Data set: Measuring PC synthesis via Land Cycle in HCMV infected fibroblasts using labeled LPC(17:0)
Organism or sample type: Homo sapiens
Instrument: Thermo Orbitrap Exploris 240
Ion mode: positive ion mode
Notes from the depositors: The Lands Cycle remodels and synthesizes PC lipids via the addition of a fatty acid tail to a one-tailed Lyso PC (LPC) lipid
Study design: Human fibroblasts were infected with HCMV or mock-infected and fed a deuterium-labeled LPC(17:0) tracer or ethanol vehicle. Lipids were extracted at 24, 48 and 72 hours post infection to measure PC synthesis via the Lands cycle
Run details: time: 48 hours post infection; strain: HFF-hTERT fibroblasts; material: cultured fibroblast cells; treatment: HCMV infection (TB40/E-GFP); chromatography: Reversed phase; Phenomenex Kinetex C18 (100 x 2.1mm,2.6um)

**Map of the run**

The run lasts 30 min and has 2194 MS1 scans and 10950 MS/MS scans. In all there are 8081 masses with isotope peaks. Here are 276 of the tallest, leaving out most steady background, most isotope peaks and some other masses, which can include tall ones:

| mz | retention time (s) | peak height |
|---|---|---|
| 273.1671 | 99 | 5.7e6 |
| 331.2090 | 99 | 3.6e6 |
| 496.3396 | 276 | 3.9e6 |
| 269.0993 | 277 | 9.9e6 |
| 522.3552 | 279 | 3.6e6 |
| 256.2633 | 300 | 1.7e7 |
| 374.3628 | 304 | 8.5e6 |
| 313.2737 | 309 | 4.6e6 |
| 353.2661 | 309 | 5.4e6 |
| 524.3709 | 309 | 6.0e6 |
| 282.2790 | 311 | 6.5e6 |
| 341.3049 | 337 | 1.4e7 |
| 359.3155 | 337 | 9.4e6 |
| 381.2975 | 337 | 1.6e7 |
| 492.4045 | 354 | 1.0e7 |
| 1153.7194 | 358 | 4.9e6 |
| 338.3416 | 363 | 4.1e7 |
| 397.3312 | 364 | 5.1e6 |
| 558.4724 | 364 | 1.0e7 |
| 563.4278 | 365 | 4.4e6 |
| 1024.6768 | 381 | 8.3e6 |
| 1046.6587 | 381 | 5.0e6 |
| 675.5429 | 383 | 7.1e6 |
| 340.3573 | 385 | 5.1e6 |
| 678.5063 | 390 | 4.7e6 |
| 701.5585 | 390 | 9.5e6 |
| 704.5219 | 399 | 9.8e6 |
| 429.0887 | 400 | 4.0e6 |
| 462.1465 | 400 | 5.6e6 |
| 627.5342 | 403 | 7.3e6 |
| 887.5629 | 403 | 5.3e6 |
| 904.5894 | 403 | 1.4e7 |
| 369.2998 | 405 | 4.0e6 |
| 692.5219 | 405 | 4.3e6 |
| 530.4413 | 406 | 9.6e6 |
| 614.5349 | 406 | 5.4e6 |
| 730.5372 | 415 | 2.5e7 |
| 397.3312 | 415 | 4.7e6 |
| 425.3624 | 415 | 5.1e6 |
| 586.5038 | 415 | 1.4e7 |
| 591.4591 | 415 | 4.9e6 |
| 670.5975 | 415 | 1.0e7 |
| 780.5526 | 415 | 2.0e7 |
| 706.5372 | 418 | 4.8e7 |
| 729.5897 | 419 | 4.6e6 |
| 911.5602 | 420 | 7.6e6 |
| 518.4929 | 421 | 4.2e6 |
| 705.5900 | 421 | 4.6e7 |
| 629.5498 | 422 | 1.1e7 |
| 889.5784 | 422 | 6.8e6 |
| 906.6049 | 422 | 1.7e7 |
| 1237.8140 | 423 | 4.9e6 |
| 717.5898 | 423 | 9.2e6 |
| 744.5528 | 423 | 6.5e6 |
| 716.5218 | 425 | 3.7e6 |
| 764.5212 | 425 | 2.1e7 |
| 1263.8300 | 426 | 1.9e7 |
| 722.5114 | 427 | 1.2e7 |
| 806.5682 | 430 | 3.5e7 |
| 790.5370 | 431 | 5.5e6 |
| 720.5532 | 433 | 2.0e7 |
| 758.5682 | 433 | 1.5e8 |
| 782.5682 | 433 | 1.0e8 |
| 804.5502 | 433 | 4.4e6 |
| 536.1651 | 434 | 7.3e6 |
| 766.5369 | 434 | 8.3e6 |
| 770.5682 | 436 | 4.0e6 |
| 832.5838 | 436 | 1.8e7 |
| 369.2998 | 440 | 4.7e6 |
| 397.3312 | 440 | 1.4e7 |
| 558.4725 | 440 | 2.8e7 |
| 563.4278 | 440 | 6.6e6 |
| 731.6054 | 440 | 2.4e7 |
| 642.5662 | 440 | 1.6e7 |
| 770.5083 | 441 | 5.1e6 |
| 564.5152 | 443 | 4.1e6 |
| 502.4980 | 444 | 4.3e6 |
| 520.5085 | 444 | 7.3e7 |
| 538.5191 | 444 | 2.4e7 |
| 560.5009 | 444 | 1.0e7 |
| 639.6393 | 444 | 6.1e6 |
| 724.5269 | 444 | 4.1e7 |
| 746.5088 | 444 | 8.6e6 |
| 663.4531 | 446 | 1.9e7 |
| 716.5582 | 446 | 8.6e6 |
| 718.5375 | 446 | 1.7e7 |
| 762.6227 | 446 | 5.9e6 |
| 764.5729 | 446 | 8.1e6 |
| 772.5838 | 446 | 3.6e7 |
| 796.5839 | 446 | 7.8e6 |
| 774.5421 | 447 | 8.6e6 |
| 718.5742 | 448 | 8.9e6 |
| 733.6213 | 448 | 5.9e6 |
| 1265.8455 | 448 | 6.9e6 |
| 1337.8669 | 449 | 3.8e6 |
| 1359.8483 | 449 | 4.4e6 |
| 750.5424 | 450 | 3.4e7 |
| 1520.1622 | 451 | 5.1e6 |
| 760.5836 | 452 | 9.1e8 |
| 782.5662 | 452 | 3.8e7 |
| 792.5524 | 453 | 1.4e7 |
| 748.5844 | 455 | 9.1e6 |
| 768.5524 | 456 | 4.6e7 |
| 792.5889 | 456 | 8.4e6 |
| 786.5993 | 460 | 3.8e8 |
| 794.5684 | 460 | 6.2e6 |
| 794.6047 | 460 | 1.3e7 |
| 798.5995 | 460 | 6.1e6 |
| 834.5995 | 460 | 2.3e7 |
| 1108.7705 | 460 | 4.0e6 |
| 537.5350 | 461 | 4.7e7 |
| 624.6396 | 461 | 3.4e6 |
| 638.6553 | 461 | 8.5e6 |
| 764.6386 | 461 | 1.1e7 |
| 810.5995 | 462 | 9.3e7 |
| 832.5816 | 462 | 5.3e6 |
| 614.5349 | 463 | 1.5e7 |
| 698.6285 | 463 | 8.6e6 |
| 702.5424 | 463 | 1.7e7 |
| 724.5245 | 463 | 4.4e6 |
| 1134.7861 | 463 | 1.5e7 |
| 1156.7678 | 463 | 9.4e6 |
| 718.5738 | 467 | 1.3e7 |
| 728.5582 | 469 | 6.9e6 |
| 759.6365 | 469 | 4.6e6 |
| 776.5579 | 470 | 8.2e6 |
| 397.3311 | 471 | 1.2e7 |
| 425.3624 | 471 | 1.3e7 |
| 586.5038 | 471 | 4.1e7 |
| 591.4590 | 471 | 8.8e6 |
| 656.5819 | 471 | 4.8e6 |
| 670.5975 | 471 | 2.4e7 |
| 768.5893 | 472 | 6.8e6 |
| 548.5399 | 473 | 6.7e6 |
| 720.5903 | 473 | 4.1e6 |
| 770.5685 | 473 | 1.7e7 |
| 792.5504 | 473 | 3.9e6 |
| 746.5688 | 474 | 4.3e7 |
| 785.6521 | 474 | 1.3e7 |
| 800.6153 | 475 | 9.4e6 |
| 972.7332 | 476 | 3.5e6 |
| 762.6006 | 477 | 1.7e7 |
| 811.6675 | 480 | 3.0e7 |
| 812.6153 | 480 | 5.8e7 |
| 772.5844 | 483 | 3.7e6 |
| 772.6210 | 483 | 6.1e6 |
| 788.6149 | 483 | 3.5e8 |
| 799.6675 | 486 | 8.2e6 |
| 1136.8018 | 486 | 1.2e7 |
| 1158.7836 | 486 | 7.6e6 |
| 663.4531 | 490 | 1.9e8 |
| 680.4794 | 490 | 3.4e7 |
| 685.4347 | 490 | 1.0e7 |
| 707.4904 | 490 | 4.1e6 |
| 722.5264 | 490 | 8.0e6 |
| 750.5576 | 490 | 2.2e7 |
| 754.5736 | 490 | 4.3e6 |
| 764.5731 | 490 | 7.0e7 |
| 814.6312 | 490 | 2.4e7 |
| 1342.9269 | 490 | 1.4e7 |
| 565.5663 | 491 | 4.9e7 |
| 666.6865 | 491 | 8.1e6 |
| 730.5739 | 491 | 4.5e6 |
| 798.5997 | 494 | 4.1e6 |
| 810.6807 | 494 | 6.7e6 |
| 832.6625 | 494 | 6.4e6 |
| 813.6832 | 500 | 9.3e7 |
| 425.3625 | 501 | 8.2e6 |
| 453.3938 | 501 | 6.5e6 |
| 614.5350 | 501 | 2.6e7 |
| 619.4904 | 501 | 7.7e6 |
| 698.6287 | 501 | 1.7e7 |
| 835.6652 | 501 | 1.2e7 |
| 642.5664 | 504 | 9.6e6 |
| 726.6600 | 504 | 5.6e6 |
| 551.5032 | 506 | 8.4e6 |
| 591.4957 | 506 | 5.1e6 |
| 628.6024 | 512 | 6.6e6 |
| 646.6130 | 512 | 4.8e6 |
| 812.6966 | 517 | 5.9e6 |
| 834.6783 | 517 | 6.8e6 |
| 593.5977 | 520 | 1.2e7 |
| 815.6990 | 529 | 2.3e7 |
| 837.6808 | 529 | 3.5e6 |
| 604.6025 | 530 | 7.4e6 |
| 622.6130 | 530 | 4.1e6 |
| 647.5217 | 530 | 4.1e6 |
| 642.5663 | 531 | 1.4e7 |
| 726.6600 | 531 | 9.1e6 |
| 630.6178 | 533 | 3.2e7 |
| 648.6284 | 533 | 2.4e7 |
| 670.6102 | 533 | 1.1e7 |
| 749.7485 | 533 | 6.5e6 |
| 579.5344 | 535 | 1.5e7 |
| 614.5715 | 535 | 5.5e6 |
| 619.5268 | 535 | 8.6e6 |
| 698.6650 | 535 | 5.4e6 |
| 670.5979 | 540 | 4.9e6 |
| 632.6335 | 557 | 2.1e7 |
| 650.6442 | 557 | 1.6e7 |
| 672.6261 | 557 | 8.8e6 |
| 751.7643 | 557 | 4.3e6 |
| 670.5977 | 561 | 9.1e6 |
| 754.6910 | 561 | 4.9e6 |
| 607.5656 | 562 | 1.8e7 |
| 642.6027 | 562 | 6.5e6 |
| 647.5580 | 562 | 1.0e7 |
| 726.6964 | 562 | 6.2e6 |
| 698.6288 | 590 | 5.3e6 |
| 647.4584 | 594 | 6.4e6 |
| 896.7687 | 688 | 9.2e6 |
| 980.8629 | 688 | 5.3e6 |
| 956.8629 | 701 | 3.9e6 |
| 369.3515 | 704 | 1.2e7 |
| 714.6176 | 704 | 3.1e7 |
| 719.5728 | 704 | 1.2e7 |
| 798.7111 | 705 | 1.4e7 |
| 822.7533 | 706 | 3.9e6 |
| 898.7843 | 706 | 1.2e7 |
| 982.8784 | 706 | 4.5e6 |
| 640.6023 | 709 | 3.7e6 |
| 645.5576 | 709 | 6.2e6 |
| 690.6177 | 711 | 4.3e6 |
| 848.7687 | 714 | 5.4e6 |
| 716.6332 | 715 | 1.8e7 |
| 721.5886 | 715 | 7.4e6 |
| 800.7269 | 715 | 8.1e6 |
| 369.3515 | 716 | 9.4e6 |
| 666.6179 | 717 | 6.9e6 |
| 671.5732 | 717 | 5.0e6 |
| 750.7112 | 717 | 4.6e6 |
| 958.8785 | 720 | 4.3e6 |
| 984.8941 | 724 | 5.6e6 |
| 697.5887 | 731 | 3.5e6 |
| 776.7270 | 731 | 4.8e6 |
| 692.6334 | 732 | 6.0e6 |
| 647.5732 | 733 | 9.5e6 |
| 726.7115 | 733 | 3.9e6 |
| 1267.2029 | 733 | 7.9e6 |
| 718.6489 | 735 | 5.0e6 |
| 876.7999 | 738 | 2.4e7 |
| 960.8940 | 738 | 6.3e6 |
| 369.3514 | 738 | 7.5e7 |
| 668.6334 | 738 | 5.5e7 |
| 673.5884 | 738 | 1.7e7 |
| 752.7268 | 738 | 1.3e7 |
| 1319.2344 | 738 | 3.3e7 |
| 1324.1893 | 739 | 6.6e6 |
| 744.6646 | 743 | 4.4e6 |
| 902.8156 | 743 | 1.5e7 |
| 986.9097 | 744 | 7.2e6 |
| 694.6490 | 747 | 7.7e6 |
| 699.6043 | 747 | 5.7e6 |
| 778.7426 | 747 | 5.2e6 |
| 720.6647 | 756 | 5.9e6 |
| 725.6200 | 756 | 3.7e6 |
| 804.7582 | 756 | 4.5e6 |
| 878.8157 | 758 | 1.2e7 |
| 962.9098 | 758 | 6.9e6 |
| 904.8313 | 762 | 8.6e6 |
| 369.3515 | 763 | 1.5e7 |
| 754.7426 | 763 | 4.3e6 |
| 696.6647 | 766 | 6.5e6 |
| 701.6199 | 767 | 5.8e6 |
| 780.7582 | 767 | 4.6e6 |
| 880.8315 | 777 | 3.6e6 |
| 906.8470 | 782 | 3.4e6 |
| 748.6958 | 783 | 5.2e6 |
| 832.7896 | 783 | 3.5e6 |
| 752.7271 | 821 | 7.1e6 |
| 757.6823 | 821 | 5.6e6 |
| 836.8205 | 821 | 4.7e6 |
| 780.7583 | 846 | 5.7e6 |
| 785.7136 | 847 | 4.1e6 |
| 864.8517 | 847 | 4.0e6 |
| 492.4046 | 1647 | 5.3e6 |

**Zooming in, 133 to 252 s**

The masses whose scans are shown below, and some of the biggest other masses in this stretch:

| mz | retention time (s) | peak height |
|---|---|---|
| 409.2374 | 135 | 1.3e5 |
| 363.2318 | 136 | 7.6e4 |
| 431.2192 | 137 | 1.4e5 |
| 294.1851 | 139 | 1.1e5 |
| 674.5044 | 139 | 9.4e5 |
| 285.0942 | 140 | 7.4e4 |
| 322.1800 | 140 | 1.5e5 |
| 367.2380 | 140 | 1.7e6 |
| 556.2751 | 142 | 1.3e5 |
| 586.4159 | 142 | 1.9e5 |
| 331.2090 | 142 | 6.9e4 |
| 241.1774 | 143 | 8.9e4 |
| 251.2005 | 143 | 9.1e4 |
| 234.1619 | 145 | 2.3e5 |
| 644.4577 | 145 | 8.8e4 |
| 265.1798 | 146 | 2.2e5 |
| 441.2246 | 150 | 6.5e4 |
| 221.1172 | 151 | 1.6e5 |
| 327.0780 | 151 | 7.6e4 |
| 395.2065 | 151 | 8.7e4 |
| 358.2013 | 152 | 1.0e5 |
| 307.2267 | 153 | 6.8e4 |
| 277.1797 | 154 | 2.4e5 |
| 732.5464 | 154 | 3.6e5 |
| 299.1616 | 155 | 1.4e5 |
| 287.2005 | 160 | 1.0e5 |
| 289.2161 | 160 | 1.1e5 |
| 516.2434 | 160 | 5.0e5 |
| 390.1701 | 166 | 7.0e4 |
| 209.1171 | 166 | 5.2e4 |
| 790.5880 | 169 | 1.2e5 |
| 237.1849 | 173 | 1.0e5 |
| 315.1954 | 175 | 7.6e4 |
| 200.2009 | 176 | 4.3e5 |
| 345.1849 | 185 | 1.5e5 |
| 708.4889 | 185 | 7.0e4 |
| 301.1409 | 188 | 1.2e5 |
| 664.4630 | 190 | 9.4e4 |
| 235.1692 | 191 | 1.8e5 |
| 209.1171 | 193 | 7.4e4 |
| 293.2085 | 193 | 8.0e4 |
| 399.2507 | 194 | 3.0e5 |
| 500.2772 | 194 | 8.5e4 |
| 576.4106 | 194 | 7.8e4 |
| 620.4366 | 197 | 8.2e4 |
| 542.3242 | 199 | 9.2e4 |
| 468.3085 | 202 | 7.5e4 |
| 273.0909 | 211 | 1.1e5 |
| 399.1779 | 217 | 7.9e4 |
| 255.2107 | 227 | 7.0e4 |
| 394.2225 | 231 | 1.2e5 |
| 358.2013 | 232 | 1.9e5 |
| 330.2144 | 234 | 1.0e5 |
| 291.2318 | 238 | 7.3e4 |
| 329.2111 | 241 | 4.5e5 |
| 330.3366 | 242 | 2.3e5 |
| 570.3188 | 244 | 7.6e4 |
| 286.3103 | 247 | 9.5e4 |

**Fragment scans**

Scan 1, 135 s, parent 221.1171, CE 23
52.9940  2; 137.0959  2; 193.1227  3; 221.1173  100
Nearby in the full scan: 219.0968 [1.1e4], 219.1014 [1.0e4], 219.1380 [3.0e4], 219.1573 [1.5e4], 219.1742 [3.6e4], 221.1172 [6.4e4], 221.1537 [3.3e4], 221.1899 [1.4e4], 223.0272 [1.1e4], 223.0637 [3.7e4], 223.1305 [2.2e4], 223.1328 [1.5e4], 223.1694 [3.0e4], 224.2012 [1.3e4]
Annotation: Best ion formula, uncertain: C13H17O3+.
Chance of each structure for C13H16O3 [M+H]+:
- 10,10-diethyl-4-oxatricyclo[5.2.1.02,6]dec-8-ene-3,5-dione, CCC1(CC)C2C=CC1C1C(=O)OC(=O)C12: 28%
- 2-butyl-4-oxatricyclo[5.2.1.02,6]dec-8-ene-3,5-dione, CCCCC12C(=O)OC(=O)C1C1C=CC2C1: 12%
- 4-(2,4,5-trimethyl-3,6-dioxocyclohexa-1,4-dien-1-yl)butanal, CC1=C(C)C(=O)C(CCCC=O)=C(C)C1=O: 7%
- other: 53%
Peak formulas, by exact mass:
- 221.1173 C13H17O3+ (precursor)
- 193.1227 C12H17O2+
- 137.0959 C9H13O+

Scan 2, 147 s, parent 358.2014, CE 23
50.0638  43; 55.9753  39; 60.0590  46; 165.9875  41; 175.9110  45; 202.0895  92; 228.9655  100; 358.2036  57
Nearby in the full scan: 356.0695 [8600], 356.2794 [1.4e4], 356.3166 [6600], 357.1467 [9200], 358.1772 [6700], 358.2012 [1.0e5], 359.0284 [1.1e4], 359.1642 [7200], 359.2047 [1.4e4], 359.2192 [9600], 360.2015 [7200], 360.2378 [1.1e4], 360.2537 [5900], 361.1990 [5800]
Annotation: Best ion formula, uncertain: C21H28NO4+. This scan alone may not settle the call. Some main peaks are unassigned, so the spectrum may be mixed.

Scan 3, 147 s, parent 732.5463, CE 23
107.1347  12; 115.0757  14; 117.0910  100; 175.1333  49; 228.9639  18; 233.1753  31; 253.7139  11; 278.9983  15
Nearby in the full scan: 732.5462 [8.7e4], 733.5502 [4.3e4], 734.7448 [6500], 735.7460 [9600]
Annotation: Likely PPG (12), CC(O)COC(C)COC(C)COC(C)COC(C)COC(C)COC(C)COC(C)COC(C)COC(C)COC(C)COC(C)CO (C36H74O13, [M+NH4]+). Likely class: Organooxygen compounds.
Chance of each structure for C36H74O13 [M+NH4]+:
- PPG (12), CC(O)COC(C)COC(C)COC(C)COC(C)COC(C)COC(C)COC(C)COC(C)COC(C)COC(C)COC(C)CO: 86%
- other: 14%
Peak formulas, by exact mass:
- 233.1753 C12H25O4+
- 175.1333 C9H19O3+
- 117.0910 C6H13O2+
- 115.0757 C6H11O2+

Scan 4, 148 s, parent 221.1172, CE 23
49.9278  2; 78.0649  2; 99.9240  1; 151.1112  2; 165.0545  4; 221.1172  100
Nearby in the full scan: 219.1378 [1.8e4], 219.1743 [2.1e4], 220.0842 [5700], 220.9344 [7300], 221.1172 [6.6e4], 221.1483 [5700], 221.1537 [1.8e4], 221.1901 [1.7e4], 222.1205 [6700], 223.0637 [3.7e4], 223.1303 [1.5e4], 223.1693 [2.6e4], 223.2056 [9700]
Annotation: Best ion formula, uncertain: C13H17O3+.
Peak formulas, by exact mass:
- 221.1172 C13H17O3+ (precursor)
- 165.0545 C9H9O3+
- 151.1112 C10H15O+

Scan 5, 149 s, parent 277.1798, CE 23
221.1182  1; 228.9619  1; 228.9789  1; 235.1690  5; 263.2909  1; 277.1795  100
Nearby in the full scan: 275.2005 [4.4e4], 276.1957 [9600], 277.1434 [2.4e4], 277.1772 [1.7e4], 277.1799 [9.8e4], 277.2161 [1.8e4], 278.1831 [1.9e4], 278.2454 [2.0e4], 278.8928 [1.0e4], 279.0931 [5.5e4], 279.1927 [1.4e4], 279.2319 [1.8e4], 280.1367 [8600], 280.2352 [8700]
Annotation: Ion formula C17H25O3+; adduct and structure open.

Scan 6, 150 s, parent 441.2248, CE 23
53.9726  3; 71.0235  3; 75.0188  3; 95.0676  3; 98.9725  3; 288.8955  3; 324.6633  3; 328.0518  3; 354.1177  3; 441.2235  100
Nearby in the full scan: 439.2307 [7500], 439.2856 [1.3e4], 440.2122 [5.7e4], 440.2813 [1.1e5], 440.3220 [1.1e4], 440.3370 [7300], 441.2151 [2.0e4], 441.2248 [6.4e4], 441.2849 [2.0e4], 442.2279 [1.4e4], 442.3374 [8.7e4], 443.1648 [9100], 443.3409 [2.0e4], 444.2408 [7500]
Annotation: Best ion formula, uncertain: C24H34NaO6+. This scan alone may not settle the call.

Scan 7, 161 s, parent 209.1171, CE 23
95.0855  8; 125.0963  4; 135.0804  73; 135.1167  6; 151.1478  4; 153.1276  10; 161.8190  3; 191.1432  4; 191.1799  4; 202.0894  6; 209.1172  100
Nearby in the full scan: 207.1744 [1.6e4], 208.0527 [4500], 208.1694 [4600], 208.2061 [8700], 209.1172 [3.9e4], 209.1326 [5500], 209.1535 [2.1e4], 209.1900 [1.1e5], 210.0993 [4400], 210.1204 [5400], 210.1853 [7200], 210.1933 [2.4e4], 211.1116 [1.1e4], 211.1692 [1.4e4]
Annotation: Ion formula C12H17O3+; adduct and structure open.
Peak formulas, by exact mass:
- 209.1172 C12H17O3+ (precursor)
- 153.1276 C10H17O+
- 135.1167 C10H15+
- 135.0804 C9H11O+
- 125.0963 C8H13O+
- 95.0855 C7H11+

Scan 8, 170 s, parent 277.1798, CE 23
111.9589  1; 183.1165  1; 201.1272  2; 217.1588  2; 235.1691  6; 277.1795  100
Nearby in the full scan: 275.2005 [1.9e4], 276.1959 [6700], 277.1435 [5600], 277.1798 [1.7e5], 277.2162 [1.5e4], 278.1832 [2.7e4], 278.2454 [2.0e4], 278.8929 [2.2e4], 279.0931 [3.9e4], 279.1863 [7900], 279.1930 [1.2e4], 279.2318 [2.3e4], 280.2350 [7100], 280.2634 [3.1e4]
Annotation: Ion formula C17H25O3+; adduct and structure open.
Peak formulas, by exact mass:
- 277.1795 C17H25O3+ (precursor)
- 235.1691 C15H23O2+
- 217.1588 C15H21O+
- 201.1272 C14H17O+
- 183.1165 C14H15+

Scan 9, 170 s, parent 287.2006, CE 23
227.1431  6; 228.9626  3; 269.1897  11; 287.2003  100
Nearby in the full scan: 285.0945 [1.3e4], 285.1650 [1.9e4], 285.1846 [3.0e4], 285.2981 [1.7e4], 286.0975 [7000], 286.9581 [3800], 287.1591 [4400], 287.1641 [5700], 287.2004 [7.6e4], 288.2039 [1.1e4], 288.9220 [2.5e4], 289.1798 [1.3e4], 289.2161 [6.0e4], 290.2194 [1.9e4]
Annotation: Ion formula C19H27O2+; adduct and structure open.
Chance of each structure for C19H26O2 [M+H]+:
- androst-5-ene-3,17-dione, CC12CCC3C(CC=C4CC(=O)CCC43C)C1CCC2=O: 11%
- other: 89%
Peak formulas, by exact mass:
- 287.2003 C19H27O2+ (precursor)
- 269.1897 C19H25O+
- 227.1431 C16H19O+

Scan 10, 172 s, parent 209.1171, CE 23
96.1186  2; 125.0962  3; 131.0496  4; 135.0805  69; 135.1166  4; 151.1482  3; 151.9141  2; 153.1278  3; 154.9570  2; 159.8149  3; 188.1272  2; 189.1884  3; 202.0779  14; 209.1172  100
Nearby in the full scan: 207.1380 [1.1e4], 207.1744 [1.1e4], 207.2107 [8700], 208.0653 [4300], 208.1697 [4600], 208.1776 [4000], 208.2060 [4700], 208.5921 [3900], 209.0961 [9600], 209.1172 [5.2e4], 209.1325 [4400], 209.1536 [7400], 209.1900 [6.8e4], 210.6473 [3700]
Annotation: Ion formula C12H17O3+; adduct and structure open.
Peak formulas, by exact mass:
- 209.1172 C12H17O3+ (precursor)
- 135.1166 C10H15+
- 135.0805 C9H11O+
- 131.0496 C9H7O+
- 125.0962 C8H13O+

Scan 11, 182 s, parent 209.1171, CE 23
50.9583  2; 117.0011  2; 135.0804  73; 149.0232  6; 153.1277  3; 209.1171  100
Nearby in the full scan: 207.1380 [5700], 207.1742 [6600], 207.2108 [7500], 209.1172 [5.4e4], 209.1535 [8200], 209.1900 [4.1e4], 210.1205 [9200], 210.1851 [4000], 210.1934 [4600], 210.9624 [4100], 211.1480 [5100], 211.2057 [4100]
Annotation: Ion formula C12H17O3+; adduct and structure open.
Peak formulas, by exact mass:
- 209.1171 C12H17O3+ (precursor)
- 153.1277 C10H17O+
- 135.0804 C9H11O+

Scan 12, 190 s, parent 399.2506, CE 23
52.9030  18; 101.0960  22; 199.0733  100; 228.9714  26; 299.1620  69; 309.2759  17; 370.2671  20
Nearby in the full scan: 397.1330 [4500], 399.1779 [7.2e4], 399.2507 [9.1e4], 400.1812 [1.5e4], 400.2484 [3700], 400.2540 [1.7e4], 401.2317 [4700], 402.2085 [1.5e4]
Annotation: Best structure, with high confidence: Tri(butoxyethyl)phosphate, CCCCOCCOP(=O)(OCCOCCCC)OCCOCCCC (C18H39O7P, [M+H]+).
Chance of each structure for C18H39O7P [M+H]+:
- Tri(butoxyethyl)phosphate, CCCCOCCOP(=O)(OCCOCCCC)OCCOCCCC: 90%
- other: 10%
Peak formulas, by exact mass:
- 299.1620 C12H28O6P+ (piece *OP(=O)(OCCOCCCC)OCCOCCCC)
- 199.0733 C6H16O5P+
- 101.0960 C6H13O+ (piece *CCOCCCC)

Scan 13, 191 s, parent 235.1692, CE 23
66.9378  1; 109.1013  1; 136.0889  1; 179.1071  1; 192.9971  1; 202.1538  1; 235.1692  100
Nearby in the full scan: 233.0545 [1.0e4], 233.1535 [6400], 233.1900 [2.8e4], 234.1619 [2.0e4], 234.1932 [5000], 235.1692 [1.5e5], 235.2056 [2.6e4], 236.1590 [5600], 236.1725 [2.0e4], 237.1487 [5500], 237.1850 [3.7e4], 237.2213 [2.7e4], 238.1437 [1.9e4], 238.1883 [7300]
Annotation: Ion formula C15H23O2+; adduct and structure open.
Chance of each structure for C15H22O2 [M+H]+:
- 3,5-Ditert-butyl-4-hydroxybenzaldehyde, CC(C)(C)c1cc(C=O)cc(C(C)(C)C)c1O: 35%
- other: 65%
Peak formulas, by exact mass:
- 235.1692 C15H23O2+ (precursor)
- 179.1071 C11H15O2+
- 136.0889 C9H12O+•
- 109.1013 C8H13+

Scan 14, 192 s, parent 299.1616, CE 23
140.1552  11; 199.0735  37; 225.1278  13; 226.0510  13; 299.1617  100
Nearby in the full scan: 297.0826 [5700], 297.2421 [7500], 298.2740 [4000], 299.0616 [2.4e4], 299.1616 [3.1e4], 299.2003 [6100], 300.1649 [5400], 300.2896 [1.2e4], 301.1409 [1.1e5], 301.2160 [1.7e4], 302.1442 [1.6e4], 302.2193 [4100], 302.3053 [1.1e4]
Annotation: Ion formula C12H28O6P+; adduct and structure open. Possibly formed in the source.
Peak formulas, by exact mass:
- 299.1617 C12H28O6P+ (precursor)
- 199.0735 C6H16O5P+

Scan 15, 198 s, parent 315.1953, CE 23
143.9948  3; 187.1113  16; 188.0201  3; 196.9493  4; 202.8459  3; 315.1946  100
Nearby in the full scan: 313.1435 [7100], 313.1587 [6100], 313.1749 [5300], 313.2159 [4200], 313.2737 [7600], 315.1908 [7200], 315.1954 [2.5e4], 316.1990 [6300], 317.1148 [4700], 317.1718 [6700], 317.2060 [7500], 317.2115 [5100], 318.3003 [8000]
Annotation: Ion formula C20H27O3+; adduct and structure open.
Chance of each structure for C20H26O3 [M+H]+:
- CC(C)c1ccc2c(c1)C(=O)CC1C(C)(C(=O)O)CCCC21C: 30%
- CCC1(CC=C2CCCc3cc(OC)ccc32)C(=O)CCC1O: 6%
- other: 64%
Peak formulas, by exact mass:
- 315.1946 C20H27O3+ (precursor)
- 187.1113 C13H15O+

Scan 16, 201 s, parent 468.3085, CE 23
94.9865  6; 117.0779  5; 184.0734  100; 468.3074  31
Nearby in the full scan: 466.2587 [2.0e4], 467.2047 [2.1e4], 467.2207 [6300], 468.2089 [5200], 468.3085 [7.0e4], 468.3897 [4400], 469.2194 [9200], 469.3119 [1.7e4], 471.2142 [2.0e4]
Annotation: Ion formula C22H47NO7P+; adduct and structure open.
Peak formulas, by exact mass:
- 468.3074 C22H47NO7P+ (precursor)
- 184.0734 C5H15NO4P+

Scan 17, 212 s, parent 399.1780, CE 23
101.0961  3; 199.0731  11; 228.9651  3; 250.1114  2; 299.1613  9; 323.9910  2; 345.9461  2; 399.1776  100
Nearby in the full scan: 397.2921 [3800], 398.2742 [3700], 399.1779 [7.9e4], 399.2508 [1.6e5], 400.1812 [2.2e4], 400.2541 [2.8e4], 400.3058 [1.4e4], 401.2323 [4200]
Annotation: Best ion formula, uncertain: C21H28NaO6+. This scan alone may not settle the call. The spectrum may be mixed.
Peak formulas, by exact mass:
- 399.1776 C21H28NaO6+ (precursor)
- 299.1613 C17H24NaO3+
- 199.0731 C11H12NaO2+
- 101.0961 C6H13O+

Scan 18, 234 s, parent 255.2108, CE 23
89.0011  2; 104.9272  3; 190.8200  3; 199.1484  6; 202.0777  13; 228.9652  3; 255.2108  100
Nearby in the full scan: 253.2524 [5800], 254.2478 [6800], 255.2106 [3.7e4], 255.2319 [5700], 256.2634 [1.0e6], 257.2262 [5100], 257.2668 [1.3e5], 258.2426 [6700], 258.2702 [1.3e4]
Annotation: Best ion formula, uncertain: C19H27+. This ion alone may not settle the call.

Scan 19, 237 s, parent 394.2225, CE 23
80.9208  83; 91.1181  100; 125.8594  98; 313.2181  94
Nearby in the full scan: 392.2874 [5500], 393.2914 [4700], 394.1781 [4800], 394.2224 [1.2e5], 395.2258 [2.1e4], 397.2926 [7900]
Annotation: Best ion formula, uncertain: C21H32NO6+. This ion alone may not settle the call.

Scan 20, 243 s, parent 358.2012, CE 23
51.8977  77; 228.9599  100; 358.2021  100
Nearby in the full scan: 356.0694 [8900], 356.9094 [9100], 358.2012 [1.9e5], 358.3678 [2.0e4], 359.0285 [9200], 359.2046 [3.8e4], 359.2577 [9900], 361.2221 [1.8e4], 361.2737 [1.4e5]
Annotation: Ion formula C21H28NO4+; adduct and structure open. This scan alone may not settle the call.

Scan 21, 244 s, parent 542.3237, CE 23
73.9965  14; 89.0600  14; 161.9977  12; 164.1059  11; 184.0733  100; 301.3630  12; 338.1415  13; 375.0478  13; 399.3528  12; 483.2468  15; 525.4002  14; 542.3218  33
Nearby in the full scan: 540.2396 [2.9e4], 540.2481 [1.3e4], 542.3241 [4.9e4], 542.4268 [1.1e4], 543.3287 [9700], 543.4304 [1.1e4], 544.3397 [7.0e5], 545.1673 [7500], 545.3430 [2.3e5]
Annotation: Probably LPC 20:5, C28H48NO7P, as [M+H]+.

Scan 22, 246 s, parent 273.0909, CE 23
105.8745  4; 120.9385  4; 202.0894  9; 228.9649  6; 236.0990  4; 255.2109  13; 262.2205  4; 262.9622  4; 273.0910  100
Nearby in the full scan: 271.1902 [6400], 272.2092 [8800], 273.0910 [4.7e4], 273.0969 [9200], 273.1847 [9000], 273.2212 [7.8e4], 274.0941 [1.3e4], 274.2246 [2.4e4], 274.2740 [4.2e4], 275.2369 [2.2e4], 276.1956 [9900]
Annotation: Best ion formula, uncertain: C19H13O2+. This scan alone may not settle the call. The spectrum may be mixed.

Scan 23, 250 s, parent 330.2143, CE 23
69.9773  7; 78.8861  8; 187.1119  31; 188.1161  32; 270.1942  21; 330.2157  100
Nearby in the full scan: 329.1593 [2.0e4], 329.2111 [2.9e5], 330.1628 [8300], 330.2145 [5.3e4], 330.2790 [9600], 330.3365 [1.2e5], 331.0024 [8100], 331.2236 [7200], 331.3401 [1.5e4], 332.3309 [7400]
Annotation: Ion formula C21H29O3+; adduct and structure open. What was isolated is the M+1 isotope of that ion. The spectrum may be mixed.

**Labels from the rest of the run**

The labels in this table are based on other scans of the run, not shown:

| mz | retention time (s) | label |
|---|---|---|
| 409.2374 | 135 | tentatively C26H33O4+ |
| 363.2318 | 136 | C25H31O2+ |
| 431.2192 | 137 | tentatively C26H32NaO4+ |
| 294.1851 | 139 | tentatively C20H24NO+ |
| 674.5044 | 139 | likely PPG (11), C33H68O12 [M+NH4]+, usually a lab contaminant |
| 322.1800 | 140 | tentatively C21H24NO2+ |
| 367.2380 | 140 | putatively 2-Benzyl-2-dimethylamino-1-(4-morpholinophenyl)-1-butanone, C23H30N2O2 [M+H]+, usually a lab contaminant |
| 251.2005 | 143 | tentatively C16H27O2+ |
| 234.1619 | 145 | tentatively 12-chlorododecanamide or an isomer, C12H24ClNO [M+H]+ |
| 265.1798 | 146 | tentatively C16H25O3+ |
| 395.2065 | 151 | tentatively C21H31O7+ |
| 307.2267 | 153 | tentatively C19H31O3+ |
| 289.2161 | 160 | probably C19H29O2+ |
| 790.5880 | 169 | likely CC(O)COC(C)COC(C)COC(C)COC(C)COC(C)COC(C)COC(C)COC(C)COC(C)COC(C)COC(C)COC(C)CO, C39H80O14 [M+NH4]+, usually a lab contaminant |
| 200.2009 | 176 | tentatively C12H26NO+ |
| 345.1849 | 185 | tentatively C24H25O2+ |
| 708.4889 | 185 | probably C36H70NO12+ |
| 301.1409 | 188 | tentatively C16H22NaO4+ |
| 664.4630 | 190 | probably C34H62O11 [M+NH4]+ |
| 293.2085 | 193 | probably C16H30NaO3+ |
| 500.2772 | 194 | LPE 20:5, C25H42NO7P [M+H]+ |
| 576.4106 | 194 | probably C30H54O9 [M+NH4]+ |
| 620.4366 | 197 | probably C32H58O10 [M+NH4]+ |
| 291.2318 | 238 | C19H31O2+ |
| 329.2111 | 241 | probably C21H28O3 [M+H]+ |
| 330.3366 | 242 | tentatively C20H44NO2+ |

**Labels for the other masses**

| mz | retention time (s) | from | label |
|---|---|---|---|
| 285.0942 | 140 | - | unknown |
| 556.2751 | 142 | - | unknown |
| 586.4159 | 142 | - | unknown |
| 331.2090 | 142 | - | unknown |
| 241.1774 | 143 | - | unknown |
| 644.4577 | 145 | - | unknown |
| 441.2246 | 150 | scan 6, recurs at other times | tentatively C24H34NaO6+ (perhaps background, or a peak's tail) |
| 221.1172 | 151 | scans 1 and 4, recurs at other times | tentatively C13H17O3+ (perhaps background, or a peak's tail) |
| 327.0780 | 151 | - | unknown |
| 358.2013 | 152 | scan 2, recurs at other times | tentatively C21H28NO4+ (the spectrum may be mixed) (perhaps background, or a peak's tail) |
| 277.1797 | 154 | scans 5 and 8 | probably C17H25O3+ |
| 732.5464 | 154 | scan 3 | likely PPG (12), C36H74O13 [M+NH4]+, usually a lab contaminant |
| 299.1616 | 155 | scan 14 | probably C12H28O6P+ |
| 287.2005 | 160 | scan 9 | C19H27O2+ |
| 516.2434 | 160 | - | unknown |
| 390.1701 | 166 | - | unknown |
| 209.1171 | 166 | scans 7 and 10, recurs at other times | C12H17O3+ (perhaps background, or a peak's tail) |
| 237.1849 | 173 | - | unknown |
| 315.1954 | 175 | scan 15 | C20H27O3+ |
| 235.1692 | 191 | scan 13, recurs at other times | C15H23O2+ (perhaps background, or a peak's tail) |
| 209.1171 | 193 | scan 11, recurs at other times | C12H17O3+ (perhaps background, or a peak's tail) |
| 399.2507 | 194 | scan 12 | Tri(butoxyethyl)phosphate, C18H39O7P [M+H]+, usually a lab contaminant |
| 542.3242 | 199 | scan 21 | likely LPC 20:5, C28H48NO7P [M+H]+ |
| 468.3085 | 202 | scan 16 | C22H47NO7P+ |
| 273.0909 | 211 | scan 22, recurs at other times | tentatively C19H13O2+ (the spectrum may be mixed) (perhaps background, or a peak's tail) |
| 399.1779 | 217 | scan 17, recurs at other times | tentatively C21H28NaO6+ (the spectrum may be mixed) (perhaps background, or a peak's tail) |
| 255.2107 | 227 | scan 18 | tentatively C19H27+ |
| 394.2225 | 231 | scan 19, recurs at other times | tentatively C21H32NO6+ (perhaps background, or a peak's tail) |
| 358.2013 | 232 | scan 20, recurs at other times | probably C21H28NO4+ (perhaps background, or a peak's tail) |
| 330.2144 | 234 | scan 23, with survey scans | probably an isotope peak of 329.2111 |
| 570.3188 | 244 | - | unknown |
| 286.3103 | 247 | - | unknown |